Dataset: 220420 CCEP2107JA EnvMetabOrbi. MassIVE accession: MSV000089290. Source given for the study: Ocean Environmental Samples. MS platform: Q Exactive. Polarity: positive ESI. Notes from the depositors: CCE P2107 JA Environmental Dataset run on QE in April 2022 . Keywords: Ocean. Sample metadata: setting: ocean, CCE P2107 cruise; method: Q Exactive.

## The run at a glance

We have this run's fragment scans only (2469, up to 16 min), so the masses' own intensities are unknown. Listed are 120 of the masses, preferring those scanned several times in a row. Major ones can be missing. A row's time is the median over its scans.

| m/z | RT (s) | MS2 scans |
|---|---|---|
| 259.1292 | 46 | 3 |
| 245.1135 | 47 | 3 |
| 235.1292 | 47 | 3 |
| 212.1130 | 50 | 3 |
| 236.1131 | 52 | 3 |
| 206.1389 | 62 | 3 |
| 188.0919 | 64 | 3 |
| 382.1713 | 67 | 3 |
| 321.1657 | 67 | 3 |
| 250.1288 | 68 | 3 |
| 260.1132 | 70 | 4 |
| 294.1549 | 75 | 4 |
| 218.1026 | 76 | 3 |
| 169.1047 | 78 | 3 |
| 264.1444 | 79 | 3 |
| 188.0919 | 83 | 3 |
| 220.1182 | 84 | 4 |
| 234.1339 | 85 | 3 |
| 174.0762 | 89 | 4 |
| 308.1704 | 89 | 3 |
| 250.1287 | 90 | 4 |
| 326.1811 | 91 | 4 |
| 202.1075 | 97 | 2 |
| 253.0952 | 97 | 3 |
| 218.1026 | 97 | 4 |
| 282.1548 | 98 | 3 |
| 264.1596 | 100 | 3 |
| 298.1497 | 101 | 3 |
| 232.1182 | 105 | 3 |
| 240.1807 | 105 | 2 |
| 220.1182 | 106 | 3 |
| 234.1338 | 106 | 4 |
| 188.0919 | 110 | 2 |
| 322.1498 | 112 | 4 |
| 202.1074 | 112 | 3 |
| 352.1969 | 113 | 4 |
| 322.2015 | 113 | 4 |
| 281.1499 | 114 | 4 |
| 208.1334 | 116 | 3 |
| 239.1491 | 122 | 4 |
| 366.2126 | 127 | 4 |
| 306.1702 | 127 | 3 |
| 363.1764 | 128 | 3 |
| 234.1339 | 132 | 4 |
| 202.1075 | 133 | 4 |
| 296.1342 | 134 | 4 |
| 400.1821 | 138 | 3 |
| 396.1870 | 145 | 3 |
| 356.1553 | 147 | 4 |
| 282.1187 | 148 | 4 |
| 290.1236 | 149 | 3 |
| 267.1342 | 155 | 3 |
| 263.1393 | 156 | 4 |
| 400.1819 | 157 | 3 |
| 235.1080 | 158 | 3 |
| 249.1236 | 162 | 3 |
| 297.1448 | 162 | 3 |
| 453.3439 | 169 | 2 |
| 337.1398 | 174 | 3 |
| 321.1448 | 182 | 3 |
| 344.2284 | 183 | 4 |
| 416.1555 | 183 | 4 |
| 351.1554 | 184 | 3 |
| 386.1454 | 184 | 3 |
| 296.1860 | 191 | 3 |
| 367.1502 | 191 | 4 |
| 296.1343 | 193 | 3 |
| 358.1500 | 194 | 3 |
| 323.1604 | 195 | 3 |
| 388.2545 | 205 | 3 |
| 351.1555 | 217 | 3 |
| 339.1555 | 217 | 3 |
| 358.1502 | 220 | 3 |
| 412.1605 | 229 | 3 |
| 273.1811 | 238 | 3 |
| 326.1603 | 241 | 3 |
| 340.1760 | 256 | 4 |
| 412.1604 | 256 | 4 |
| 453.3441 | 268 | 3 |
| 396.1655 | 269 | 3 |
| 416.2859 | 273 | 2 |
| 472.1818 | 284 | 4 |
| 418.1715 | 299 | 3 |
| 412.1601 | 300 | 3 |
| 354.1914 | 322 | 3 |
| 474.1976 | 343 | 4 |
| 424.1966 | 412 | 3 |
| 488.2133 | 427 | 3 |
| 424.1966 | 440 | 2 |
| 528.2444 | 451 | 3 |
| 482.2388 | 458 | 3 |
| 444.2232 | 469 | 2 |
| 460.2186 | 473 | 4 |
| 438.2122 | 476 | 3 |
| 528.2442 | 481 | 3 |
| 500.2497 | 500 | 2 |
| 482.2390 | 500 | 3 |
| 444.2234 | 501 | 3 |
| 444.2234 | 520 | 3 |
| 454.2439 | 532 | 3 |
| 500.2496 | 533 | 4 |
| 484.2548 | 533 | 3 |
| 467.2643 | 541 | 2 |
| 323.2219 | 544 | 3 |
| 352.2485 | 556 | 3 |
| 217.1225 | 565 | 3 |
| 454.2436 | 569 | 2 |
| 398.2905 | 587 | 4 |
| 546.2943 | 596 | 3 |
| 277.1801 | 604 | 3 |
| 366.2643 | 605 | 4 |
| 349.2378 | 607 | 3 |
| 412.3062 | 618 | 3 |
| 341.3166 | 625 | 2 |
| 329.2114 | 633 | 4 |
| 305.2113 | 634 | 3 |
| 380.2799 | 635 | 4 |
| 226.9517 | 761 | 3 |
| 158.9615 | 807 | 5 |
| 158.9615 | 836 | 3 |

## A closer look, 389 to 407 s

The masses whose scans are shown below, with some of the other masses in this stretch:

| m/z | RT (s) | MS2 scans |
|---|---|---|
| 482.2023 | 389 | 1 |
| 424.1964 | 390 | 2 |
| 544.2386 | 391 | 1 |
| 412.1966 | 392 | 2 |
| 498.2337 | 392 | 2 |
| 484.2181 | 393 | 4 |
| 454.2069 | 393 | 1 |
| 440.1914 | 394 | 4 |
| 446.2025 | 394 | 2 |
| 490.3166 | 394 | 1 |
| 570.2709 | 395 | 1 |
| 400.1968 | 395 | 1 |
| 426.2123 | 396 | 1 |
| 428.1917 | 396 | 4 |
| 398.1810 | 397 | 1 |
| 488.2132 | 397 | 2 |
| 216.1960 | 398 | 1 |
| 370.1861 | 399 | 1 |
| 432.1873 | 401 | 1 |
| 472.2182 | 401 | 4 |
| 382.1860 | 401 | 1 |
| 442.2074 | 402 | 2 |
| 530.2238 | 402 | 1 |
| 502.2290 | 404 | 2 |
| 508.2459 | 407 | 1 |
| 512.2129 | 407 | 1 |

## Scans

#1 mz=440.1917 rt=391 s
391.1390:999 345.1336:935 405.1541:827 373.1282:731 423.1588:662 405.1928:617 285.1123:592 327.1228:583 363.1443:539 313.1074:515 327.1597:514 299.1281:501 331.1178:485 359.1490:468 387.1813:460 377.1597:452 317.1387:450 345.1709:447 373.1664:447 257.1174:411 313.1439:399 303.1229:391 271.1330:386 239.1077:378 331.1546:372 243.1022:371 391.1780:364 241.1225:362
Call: The ion is C21H30NO9+.
Peaks:
  239.1077: C16H15O2+
  241.1225: C16H17O2+
  243.1022: C15H15O3+
  257.1174: C16H17O3+
  271.1330: C17H19O3+
  299.1281: C18H19O4+
  303.1229: C17H19O5+
  313.1074: C18H17O5+
  313.1439: C19H21O4+
  317.1387: C18H21O5+
  327.1228: C19H19O5+
  327.1597: C20H23O4+
  331.1178: C18H19O6+
  331.1546: C19H23O5+
  345.1336: C19H21O6+
  345.1709: C20H25O5+ (CH5NO4 lost)
  359.1490: C20H23O6+
  363.1443: C19H23O7+ (C2H7NO2 lost)
  373.1282: C20H21O7+
  377.1597: C20H25O7+ (CH5NO2 lost)
  391.1390: C20H23O8+
  405.1541: C21H25O8+ (H2O + NH3 lost)

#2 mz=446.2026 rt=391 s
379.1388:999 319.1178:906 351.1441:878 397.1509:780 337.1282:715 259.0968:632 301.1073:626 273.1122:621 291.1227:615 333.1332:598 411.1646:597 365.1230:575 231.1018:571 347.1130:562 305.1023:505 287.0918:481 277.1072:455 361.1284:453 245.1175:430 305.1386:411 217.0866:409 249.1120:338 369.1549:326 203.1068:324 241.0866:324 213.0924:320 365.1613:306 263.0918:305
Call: Likely formula C20H28O10 ([M+NH4]+, ion C20H32NO10+).
Peaks:
  203.1068: C13H15O2+
  217.0866: C13H13O3+
  231.1018: C14H15O3+
  241.0866: C15H13O3+
  245.1175: C15H17O3+
  249.1120: C14H17O4+
  301.1073: C17H17O5+
  305.1386: C17H21O5+
  319.1178: C17H19O6+
  333.1332: C18H21O6+
  337.1282: C17H21O7+
  347.1130: C18H19O7+
  351.1441: C18H23O7+
  361.1284: C19H21O7+
  365.1230: C18H21O8+
  369.1549: C18H25O8+ (C2H7NO2 lost)
  379.1388: C19H23O8+
  397.1509: C19H25O9+
  411.1646: C20H27O9+ (H2O + NH3 lost)

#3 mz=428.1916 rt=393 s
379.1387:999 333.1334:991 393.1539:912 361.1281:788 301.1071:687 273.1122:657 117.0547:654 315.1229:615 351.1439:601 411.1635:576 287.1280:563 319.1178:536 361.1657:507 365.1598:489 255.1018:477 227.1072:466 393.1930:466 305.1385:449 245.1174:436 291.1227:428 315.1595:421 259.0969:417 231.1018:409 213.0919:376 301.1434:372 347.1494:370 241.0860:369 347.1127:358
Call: Likely formula C20H26O9 ([M+NH4]+, ion C20H30NO9+).
Peaks:
  117.0547: C5H9O3+
  213.0919: C14H13O2+
  227.1072: C15H15O2+
  231.1018: C14H15O3+
  245.1174: C15H17O3+
  287.1280: C17H19O4+
  291.1227: C16H19O5+
  301.1071: C17H17O5+
  301.1434: C18H21O4+
  305.1385: C17H21O5+
  315.1229: C18H19O5+
  315.1595: C19H23O4+
  319.1178: C17H19O6+
  333.1334: C18H21O6+
  347.1127: C18H19O7+
  347.1494: C19H23O6+
  351.1439: C18H23O7+ (C2H7NO2 lost)
  361.1281: C19H21O7+
  365.1598: C19H25O7+ (CH5NO2 lost)
  379.1387: C19H23O8+
  393.1539: C20H25O8+ (H2O + NH3 lost)

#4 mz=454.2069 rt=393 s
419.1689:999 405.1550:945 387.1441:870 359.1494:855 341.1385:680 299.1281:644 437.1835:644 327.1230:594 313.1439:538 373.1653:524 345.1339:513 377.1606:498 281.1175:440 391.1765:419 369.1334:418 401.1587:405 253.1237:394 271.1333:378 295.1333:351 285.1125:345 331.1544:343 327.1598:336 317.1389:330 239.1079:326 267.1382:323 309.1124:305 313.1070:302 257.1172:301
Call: Likely formula C22H28O9 ([M+NH4]+, ion C22H32NO9+).
Peaks:
  239.1079: C16H15O2+
  257.1172: C16H17O3+
  271.1333: C17H19O3+
  295.1333: C19H19O3+
  309.1124: C19H17O4+
  313.1439: C19H21O4+
  317.1389: C18H21O5+
  327.1230: C19H19O5+
  327.1598: C20H23O4+
  331.1544: C19H23O5+
  341.1385: C20H21O5+
  345.1339: C19H21O6+
  359.1494: C20H23O6+
  369.1334: C21H21O6+
  373.1653: C21H25O6+
  377.1606: C20H25O7+ (C2H7NO2 lost)
  387.1441: C21H23O7+
  391.1765: C21H27O7+ (CH5NO2 lost)
  405.1550: C21H25O8+

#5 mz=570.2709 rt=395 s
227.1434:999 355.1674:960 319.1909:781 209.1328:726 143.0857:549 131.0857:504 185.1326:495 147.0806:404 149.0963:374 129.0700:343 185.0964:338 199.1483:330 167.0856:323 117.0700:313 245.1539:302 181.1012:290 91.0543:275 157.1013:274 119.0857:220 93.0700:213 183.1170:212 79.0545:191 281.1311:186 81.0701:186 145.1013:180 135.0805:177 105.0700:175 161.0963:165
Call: Fragments with one fitting formula: 157.1013 C12H13+, 149.0963 C10H13O+, 145.1013 C11H13+, 143.0857 C11H11+, 135.0805 C9H11O+, 131.0857 C10H11+, 129.0700 C10H9+, 119.0857 C9H11+, 117.0700 C9H9+, 105.0700 C8H9+, 93.0700 C7H9+, 91.0543 C7H7+, 81.0701 C6H9+, 79.0545 C6H7+. Tentative formulas, best first: C26H45NNaO9S+ 0.12.

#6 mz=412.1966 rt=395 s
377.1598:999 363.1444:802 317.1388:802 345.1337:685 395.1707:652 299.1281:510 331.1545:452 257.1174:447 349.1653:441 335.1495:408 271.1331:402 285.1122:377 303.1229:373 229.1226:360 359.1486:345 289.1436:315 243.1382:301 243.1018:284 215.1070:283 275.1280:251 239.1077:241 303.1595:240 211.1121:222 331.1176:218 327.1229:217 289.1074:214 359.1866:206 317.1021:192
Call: Likely formula C20H26O8 ([M+NH4]+, ion C20H30NO8+).
Peaks:
  211.1121: C15H15O+
  215.1070: C14H15O2+
  229.1226: C15H17O2+
  243.1382: C16H19O2+
  271.1331: C17H19O3+
  275.1280: C16H19O4+
  285.1122: C17H17O4+
  289.1436: C17H21O4+
  299.1281: C18H19O4+
  303.1229: C17H19O5+
  303.1595: C18H23O4+
  317.1021: C17H17O6+
  317.1388: C18H21O5+
  327.1229: C19H19O5+
  331.1176: C18H19O6+
  331.1545: C19H23O5+
  335.1495: C18H23O6+ (C2H7NO2 lost)
  345.1337: C19H21O6+
  349.1653: C19H25O6+ (CH5NO2 lost)
  359.1486: C20H23O6+ (2 H2O + NH3 lost)
  363.1444: C19H23O7+
  377.1598: C20H25O7+ (H2O + NH3 lost)
  395.1707: C20H27O8+ (NH3 lost)

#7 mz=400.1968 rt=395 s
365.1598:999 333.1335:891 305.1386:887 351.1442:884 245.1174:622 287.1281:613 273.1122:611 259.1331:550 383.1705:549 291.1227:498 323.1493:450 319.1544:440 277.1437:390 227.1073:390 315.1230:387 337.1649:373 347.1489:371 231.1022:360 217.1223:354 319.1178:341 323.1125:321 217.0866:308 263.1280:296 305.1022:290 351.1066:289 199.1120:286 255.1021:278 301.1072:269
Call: Likely formula C19H26O8 ([M+NH4]+, ion C19H30NO8+).
Peaks:
  199.1120: C14H15O+
  217.0866: C13H13O3+
  217.1223: C14H17O2+
  255.1021: C16H15O3+
  259.1331: C16H19O3+
  263.1280: C15H19O4+
  273.1122: C16H17O4+
  277.1437: C16H21O4+
  287.1281: C17H19O4+
  291.1227: C16H19O5+
  301.1072: C17H17O5+
  305.1022: C16H17O6+
  305.1386: C17H21O5+
  315.1230: C18H19O5+
  319.1178: C17H19O6+
  319.1544: C18H23O5+
  323.1125: C16H19O7+
  323.1493: C17H23O6+ (C2H7NO2 lost)
  333.1335: C18H21O6+
  337.1649: C18H25O6+ (CH5NO2 lost)
  347.1489: C19H23O6+ (2 H2O + NH3 lost)
  351.1442: C18H23O7+
  365.1598: C19H25O7+ (H2O + NH3 lost)
  383.1705: C19H27O8+ (NH3 lost)

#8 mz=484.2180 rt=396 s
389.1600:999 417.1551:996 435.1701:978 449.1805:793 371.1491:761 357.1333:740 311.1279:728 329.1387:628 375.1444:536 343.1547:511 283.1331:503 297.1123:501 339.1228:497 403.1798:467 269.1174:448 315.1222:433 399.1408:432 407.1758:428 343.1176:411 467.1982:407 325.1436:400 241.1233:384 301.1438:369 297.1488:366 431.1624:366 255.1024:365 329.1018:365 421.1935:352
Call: Likely formula C23H30O10 ([M+NH4]+, ion C23H34NO10+).
Peaks:
  241.1233: C16H17O2+
  255.1024: C16H15O3+
  301.1438: C18H21O4+
  325.1436: C20H21O4+
  339.1228: C20H19O5+
  343.1547: C20H23O5+
  357.1333: C20H21O6+
  371.1491: C21H23O6+
  375.1444: C20H23O7+
  389.1600: C21H25O7+
  417.1551: C22H25O8+
  449.1805: C23H29O9+ (H2O + NH3 lost)

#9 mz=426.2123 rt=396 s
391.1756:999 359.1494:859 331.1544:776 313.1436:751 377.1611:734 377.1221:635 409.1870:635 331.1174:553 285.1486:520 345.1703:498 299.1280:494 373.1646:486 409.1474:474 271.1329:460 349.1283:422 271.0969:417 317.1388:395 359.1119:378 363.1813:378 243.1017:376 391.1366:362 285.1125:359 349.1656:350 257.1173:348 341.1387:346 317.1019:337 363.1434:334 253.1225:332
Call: Likely formula C21H28O8 ([M+NH4]+, ion C21H32NO8+).
Peaks:
  285.1486: C18H21O3+
  299.1280: C18H19O4+
  313.1436: C19H21O4+
  317.1388: C18H21O5+
  331.1174: C18H19O6+
  331.1544: C19H23O5+
  341.1387: C20H21O5+
  345.1703: C20H25O5+
  349.1283: C18H21O7+
  349.1656: C19H25O6+ (C2H7NO2 lost)
  359.1494: C20H23O6+
  363.1434: C19H23O7+
  363.1813: C20H27O6+ (CH5NO2 lost)
  373.1646: C21H25O6+ (2 H2O + NH3 lost)
  391.1756: C21H27O7+ (H2O + NH3 lost)
  409.1870: C21H29O8+ (NH3 lost)

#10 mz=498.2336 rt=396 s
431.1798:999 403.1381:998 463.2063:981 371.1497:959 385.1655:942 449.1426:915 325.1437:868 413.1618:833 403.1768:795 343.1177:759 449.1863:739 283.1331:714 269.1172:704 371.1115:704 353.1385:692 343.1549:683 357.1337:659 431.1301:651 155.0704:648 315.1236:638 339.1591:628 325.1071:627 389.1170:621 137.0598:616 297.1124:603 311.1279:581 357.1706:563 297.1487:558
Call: Ion formula probably C24H36NO10+.

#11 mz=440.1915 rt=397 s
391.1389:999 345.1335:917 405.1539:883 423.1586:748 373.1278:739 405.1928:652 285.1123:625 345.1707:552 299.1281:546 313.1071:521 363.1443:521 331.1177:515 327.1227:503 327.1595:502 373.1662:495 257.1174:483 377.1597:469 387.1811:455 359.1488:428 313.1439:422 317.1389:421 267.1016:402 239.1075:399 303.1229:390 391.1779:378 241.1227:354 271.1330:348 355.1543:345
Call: Likely formula C21H26O9 ([M+NH4]+, ion C21H30NO9+).
Peaks:
  239.1075: C16H15O2+
  241.1227: C16H17O2+
  257.1174: C16H17O3+
  271.1330: C17H19O3+
  299.1281: C18H19O4+
  303.1229: C17H19O5+
  313.1071: C18H17O5+
  313.1439: C19H21O4+
  317.1389: C18H21O5+
  327.1227: C19H19O5+
  327.1595: C20H23O4+
  331.1177: C18H19O6+
  345.1335: C19H21O6+
  345.1707: C20H25O5+ (CH5NO4 lost)
  359.1488: C20H23O6+
  363.1443: C19H23O7+ (C2H7NO2 lost)
  373.1278: C20H21O7+
  377.1597: C20H25O7+ (CH5NO2 lost)
  391.1389: C20H23O8+
  405.1539: C21H25O8+ (H2O + NH3 lost)

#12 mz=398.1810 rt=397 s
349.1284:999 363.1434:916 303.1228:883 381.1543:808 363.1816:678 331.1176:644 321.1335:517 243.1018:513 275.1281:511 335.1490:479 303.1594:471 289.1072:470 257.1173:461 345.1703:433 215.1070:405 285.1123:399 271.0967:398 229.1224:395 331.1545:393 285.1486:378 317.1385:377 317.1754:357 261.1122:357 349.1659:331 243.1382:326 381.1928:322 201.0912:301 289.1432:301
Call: Likely formula C19H24O8 ([M+NH4]+, ion C19H28NO8+).
Peaks:
  201.0912: C13H13O2+
  215.1070: C14H15O2+
  229.1224: C15H17O2+
  243.1382: C16H19O2+
  257.1173: C16H17O3+
  261.1122: C15H17O4+
  271.0967: C16H15O4+
  275.1281: C16H19O4+
  285.1123: C17H17O4+
  285.1486: C18H21O3+
  289.1072: C16H17O5+
  289.1432: C17H21O4+
  303.1228: C17H19O5+
  303.1594: C18H23O4+ (CH5NO4 lost)
  317.1385: C18H21O5+
  321.1335: C17H21O6+ (C2H7NO2 lost)
  331.1176: C18H19O6+
  335.1490: C18H23O6+ (CH5NO2 lost)
  349.1284: C18H21O7+
  363.1434: C19H23O7+ (H2O + NH3 lost)
  381.1543: C19H25O8+ (NH3 lost)

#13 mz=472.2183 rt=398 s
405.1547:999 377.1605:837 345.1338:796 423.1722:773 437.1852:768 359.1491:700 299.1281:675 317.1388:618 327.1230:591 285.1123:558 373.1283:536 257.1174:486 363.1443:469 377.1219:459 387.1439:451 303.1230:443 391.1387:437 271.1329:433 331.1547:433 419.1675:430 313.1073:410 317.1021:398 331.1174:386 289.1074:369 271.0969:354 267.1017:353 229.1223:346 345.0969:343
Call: The ion is C22H34NO10+.
Peaks:
  229.1223: C15H17O2+
  257.1174: C16H17O3+
  327.1230: C19H19O5+
  331.1547: C19H23O5+
  345.1338: C19H21O6+
  359.1491: C20H23O6+
  363.1443: C19H23O7+
  373.1283: C20H21O7+
  377.1605: C20H25O7+
  387.1439: C21H23O7+
  391.1387: C20H23O8+
  405.1547: C21H25O8+

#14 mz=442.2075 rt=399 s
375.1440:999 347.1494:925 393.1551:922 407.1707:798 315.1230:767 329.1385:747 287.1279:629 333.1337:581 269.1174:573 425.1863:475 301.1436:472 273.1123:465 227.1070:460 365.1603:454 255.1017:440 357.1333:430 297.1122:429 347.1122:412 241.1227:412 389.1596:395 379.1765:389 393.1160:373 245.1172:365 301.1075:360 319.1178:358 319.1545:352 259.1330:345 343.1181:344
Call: Likely formula C21H28O9 ([M+NH4]+, ion C21H32NO9+).
Peaks:
  227.1070: C15H15O2+
  241.1227: C16H17O2+
  245.1172: C15H17O3+
  259.1330: C16H19O3+
  297.1122: C18H17O4+
  301.1436: C18H21O4+
  315.1230: C18H19O5+
  319.1545: C18H23O5+
  329.1385: C19H21O5+
  333.1337: C18H21O6+
  343.1181: C19H19O6+
  347.1122: C18H19O7+
  347.1494: C19H23O6+
  357.1333: C20H21O6+
  365.1603: C19H25O7+ (C2H7NO2 lost)
  375.1440: C20H23O7+
  379.1765: C20H27O7+ (CH5NO2 lost)
  389.1596: C21H25O7+ (2 H2O + NH3 lost)
  393.1551: C20H25O8+
  407.1707: C21H27O8+ (H2O + NH3 lost)

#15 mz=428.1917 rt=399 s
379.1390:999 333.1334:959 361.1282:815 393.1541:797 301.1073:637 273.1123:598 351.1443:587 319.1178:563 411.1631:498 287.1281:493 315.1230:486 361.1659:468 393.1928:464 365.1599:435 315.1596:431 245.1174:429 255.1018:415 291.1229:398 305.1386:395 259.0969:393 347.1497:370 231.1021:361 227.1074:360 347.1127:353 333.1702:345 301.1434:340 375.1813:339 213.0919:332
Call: Likely formula C20H26O9 ([M+NH4]+, ion C20H30NO9+).
Peaks:
  213.0919: C14H13O2+
  227.1074: C15H15O2+
  231.1021: C14H15O3+
  245.1174: C15H17O3+
  287.1281: C17H19O4+
  291.1229: C16H19O5+
  301.1073: C17H17O5+
  301.1434: C18H21O4+
  305.1386: C17H21O5+
  315.1230: C18H19O5+
  315.1596: C19H23O4+
  319.1178: C17H19O6+
  333.1334: C18H21O6+
  333.1702: C19H25O5+ (CH5NO4 lost)
  347.1127: C18H19O7+
  347.1497: C19H23O6+
  351.1443: C18H23O7+ (C2H7NO2 lost)
  361.1282: C19H21O7+
  365.1599: C19H25O7+ (CH5NO2 lost)
  379.1390: C19H23O8+
  393.1541: C20H25O8+ (H2O + NH3 lost)

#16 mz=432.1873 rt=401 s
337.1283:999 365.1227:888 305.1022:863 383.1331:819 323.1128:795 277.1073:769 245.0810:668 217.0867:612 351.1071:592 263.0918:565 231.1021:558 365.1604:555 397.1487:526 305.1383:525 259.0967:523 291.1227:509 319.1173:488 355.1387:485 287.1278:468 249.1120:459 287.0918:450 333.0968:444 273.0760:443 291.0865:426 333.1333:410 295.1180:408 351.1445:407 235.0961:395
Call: Likely formula C19H26O10 ([M+NH4]+, ion C19H30NO10+).
Peaks:
  217.0867: C13H13O3+
  231.1021: C14H15O3+
  235.0961: C13H15O4+
  249.1120: C14H17O4+
  287.0918: C16H15O5+
  287.1278: C17H19O4+
  291.1227: C16H19O5+
  295.1180: C15H19O6+
  305.1022: C16H17O6+
  305.1383: C17H21O5+
  319.1173: C17H19O6+
  323.1128: C16H19O7+
  333.0968: C17H17O7+
  333.1333: C18H21O6+
  337.1283: C17H21O7+
  351.1071: C17H19O8+
  351.1445: C18H23O7+
  355.1387: C17H23O8+ (C2H7NO2 lost)
  365.1227: C18H21O8+
  383.1331: C18H23O9+
  397.1487: C19H25O9+ (H2O + NH3 lost)

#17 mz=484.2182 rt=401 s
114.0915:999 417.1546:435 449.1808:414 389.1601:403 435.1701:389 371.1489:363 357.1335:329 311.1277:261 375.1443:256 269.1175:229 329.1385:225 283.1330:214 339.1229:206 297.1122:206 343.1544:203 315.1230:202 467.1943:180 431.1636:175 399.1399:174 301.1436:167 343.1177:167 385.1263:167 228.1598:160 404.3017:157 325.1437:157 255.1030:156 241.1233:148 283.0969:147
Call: The ion is C23H34NO10+.
Peaks:
  228.1598: C12H22NO3+
  241.1233: C16H17O2+
  301.1436: C18H21O4+
  325.1437: C20H21O4+
  339.1229: C20H19O5+
  343.1544: C20H23O5+
  357.1335: C20H21O6+
  371.1489: C21H23O6+
  375.1443: C20H23O7+
  389.1601: C21H25O7+
  417.1546: C22H25O8+
  449.1808: C23H29O9+ (H2O + NH3 lost)

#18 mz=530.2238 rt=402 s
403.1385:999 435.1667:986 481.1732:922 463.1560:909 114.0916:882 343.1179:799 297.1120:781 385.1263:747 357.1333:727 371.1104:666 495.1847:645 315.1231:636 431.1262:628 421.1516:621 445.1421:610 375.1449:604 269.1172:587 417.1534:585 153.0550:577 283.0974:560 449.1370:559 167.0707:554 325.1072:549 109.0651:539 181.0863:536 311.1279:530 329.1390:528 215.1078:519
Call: Ion formula probably C24H36NO12+.
Peaks:
  109.0651: C7H9O+
  153.0550: C8H9O3+
  167.0707: C9H11O3+
  181.0863: C10H13O3+
  215.1078: C14H15O2+
  269.1172: C17H17O3+
  283.0974: C17H15O4+
  403.1385: C21H23O8+
  435.1667: C22H27O9+

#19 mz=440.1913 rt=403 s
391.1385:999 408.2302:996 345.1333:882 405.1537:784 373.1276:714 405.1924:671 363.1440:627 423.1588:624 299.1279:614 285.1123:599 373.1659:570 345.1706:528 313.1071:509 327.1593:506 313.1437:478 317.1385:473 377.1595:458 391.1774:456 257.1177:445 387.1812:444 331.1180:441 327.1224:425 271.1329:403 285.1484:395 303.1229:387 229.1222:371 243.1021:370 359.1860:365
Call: The ion is C21H30NO9+.
Peaks:
  229.1222: C15H17O2+
  243.1021: C15H15O3+
  257.1177: C16H17O3+
  271.1329: C17H19O3+
  285.1484: C18H21O3+
  299.1279: C18H19O4+
  303.1229: C17H19O5+
  313.1071: C18H17O5+
  313.1437: C19H21O4+
  317.1385: C18H21O5+
  327.1224: C19H19O5+
  327.1593: C20H23O4+
  331.1180: C18H19O6+
  345.1333: C19H21O6+
  345.1706: C20H25O5+ (CH5NO4 lost)
  363.1440: C19H23O7+ (C2H7NO2 lost)
  373.1276: C20H21O7+
  377.1595: C20H25O7+ (CH5NO2 lost)
  391.1385: C20H23O8+

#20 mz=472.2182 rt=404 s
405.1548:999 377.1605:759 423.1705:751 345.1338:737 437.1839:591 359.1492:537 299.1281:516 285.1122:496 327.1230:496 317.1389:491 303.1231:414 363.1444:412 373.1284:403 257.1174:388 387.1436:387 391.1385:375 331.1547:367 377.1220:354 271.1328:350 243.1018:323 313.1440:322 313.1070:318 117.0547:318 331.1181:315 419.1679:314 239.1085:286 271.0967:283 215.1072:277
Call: Likely formula C22H30O10 ([M+NH4]+, ion C22H34NO10+).
Peaks:
  117.0547: C5H9O3+
  215.1072: C14H15O2+
  243.1018: C15H15O3+
  257.1174: C16H17O3+
  313.1440: C19H21O4+
  327.1230: C19H19O5+
  331.1547: C19H23O5+
  345.1338: C19H21O6+
  359.1492: C20H23O6+
  363.1444: C19H23O7+
  373.1284: C20H21O7+
  377.1605: C20H25O7+
  387.1436: C21H23O7+
  391.1385: C20H23O8+
  405.1548: C21H25O8+

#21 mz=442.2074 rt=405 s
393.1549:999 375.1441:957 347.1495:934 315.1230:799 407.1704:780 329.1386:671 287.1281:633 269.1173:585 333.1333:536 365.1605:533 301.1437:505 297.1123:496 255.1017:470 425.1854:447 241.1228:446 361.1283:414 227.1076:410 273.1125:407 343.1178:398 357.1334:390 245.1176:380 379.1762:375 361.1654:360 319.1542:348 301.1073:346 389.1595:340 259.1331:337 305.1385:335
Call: Likely formula C21H28O9 ([M+NH4]+, ion C21H32NO9+).
Peaks:
  227.1076: C15H15O2+
  241.1228: C16H17O2+
  245.1176: C15H17O3+
  259.1331: C16H19O3+
  297.1123: C18H17O4+
  301.1437: C18H21O4+
  305.1385: C17H21O5+
  315.1230: C18H19O5+
  319.1542: C18H23O5+
  329.1386: C19H21O5+
  333.1333: C18H21O6+
  343.1178: C19H19O6+
  347.1495: C19H23O6+
  357.1334: C20H21O6+
  361.1283: C19H21O7+
  361.1654: C20H25O6+
  365.1605: C19H25O7+ (C2H7NO2 lost)
  375.1441: C20H23O7+
  379.1762: C20H27O7+ (CH5NO2 lost)
  389.1595: C21H25O7+ (2 H2O + NH3 lost)
  393.1549: C20H25O8+
  407.1704: C21H27O8+ (H2O + NH3 lost)

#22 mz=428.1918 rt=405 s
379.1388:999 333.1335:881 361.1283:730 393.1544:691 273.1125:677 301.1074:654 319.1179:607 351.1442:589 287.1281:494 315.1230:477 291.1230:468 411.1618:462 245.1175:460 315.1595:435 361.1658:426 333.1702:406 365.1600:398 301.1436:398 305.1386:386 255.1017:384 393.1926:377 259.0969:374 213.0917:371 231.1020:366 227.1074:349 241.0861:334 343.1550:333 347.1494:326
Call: Likely formula C20H26O9 ([M+NH4]+, ion C20H30NO9+).
Peaks:
  213.0917: C14H13O2+
  227.1074: C15H15O2+
  231.1020: C14H15O3+
  245.1175: C15H17O3+
  287.1281: C17H19O4+
  291.1230: C16H19O5+
  301.1074: C17H17O5+
  301.1436: C18H21O4+
  305.1386: C17H21O5+
  315.1230: C18H19O5+
  315.1595: C19H23O4+
  319.1179: C17H19O6+
  333.1335: C18H21O6+
  333.1702: C19H25O5+ (CH5NO4 lost)
  347.1494: C19H23O6+
  351.1442: C18H23O7+ (C2H7NO2 lost)
  361.1283: C19H21O7+
  365.1600: C19H25O7+ (CH5NO2 lost)
  379.1388: C19H23O8+
  393.1544: C20H25O8+ (H2O + NH3 lost)

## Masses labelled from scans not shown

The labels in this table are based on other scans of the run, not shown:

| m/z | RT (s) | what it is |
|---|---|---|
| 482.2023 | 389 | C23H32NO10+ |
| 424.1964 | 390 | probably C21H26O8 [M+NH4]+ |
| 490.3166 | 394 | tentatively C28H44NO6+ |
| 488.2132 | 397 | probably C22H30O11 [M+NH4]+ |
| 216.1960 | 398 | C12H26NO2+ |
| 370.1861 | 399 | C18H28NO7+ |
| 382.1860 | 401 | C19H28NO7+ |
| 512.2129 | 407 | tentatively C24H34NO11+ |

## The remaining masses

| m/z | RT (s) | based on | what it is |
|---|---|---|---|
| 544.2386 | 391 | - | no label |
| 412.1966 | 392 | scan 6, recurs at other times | probably C20H26O8 [M+NH4]+ (perhaps background, or a peak's tail) |
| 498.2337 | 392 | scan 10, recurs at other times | tentatively C24H36NO10+ (perhaps background, or a peak's tail) |
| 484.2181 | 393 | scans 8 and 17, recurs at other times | probably C23H30O10 [M+NH4]+ (perhaps background, or a peak's tail) |
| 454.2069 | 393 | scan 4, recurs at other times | probably C22H28O9 [M+NH4]+ (perhaps background, or a peak's tail) |
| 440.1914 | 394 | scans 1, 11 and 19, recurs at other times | probably C21H26O9 [M+NH4]+ (perhaps background, or a peak's tail) |
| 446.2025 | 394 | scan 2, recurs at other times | probably C20H28O10 [M+NH4]+ (perhaps background, or a peak's tail) |
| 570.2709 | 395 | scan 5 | no label |
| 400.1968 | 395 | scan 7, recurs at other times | probably C19H26O8 [M+NH4]+ (perhaps background, or a peak's tail) |
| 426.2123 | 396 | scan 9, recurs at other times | probably C21H28O8 [M+NH4]+ (perhaps background, or a peak's tail) |
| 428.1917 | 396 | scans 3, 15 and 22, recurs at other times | probably C20H26O9 [M+NH4]+ (perhaps background, or a peak's tail) |
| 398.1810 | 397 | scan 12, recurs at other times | probably C19H24O8 [M+NH4]+ (perhaps background, or a peak's tail) |
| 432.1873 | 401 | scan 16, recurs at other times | probably C19H26O10 [M+NH4]+ (perhaps background, or a peak's tail) |
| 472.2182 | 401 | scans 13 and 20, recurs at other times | probably C22H30O10 [M+NH4]+ (perhaps background, or a peak's tail) |
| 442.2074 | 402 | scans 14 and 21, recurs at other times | probably C21H28O9 [M+NH4]+ (perhaps background, or a peak's tail) |
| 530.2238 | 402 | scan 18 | tentatively C24H36NO12+ |
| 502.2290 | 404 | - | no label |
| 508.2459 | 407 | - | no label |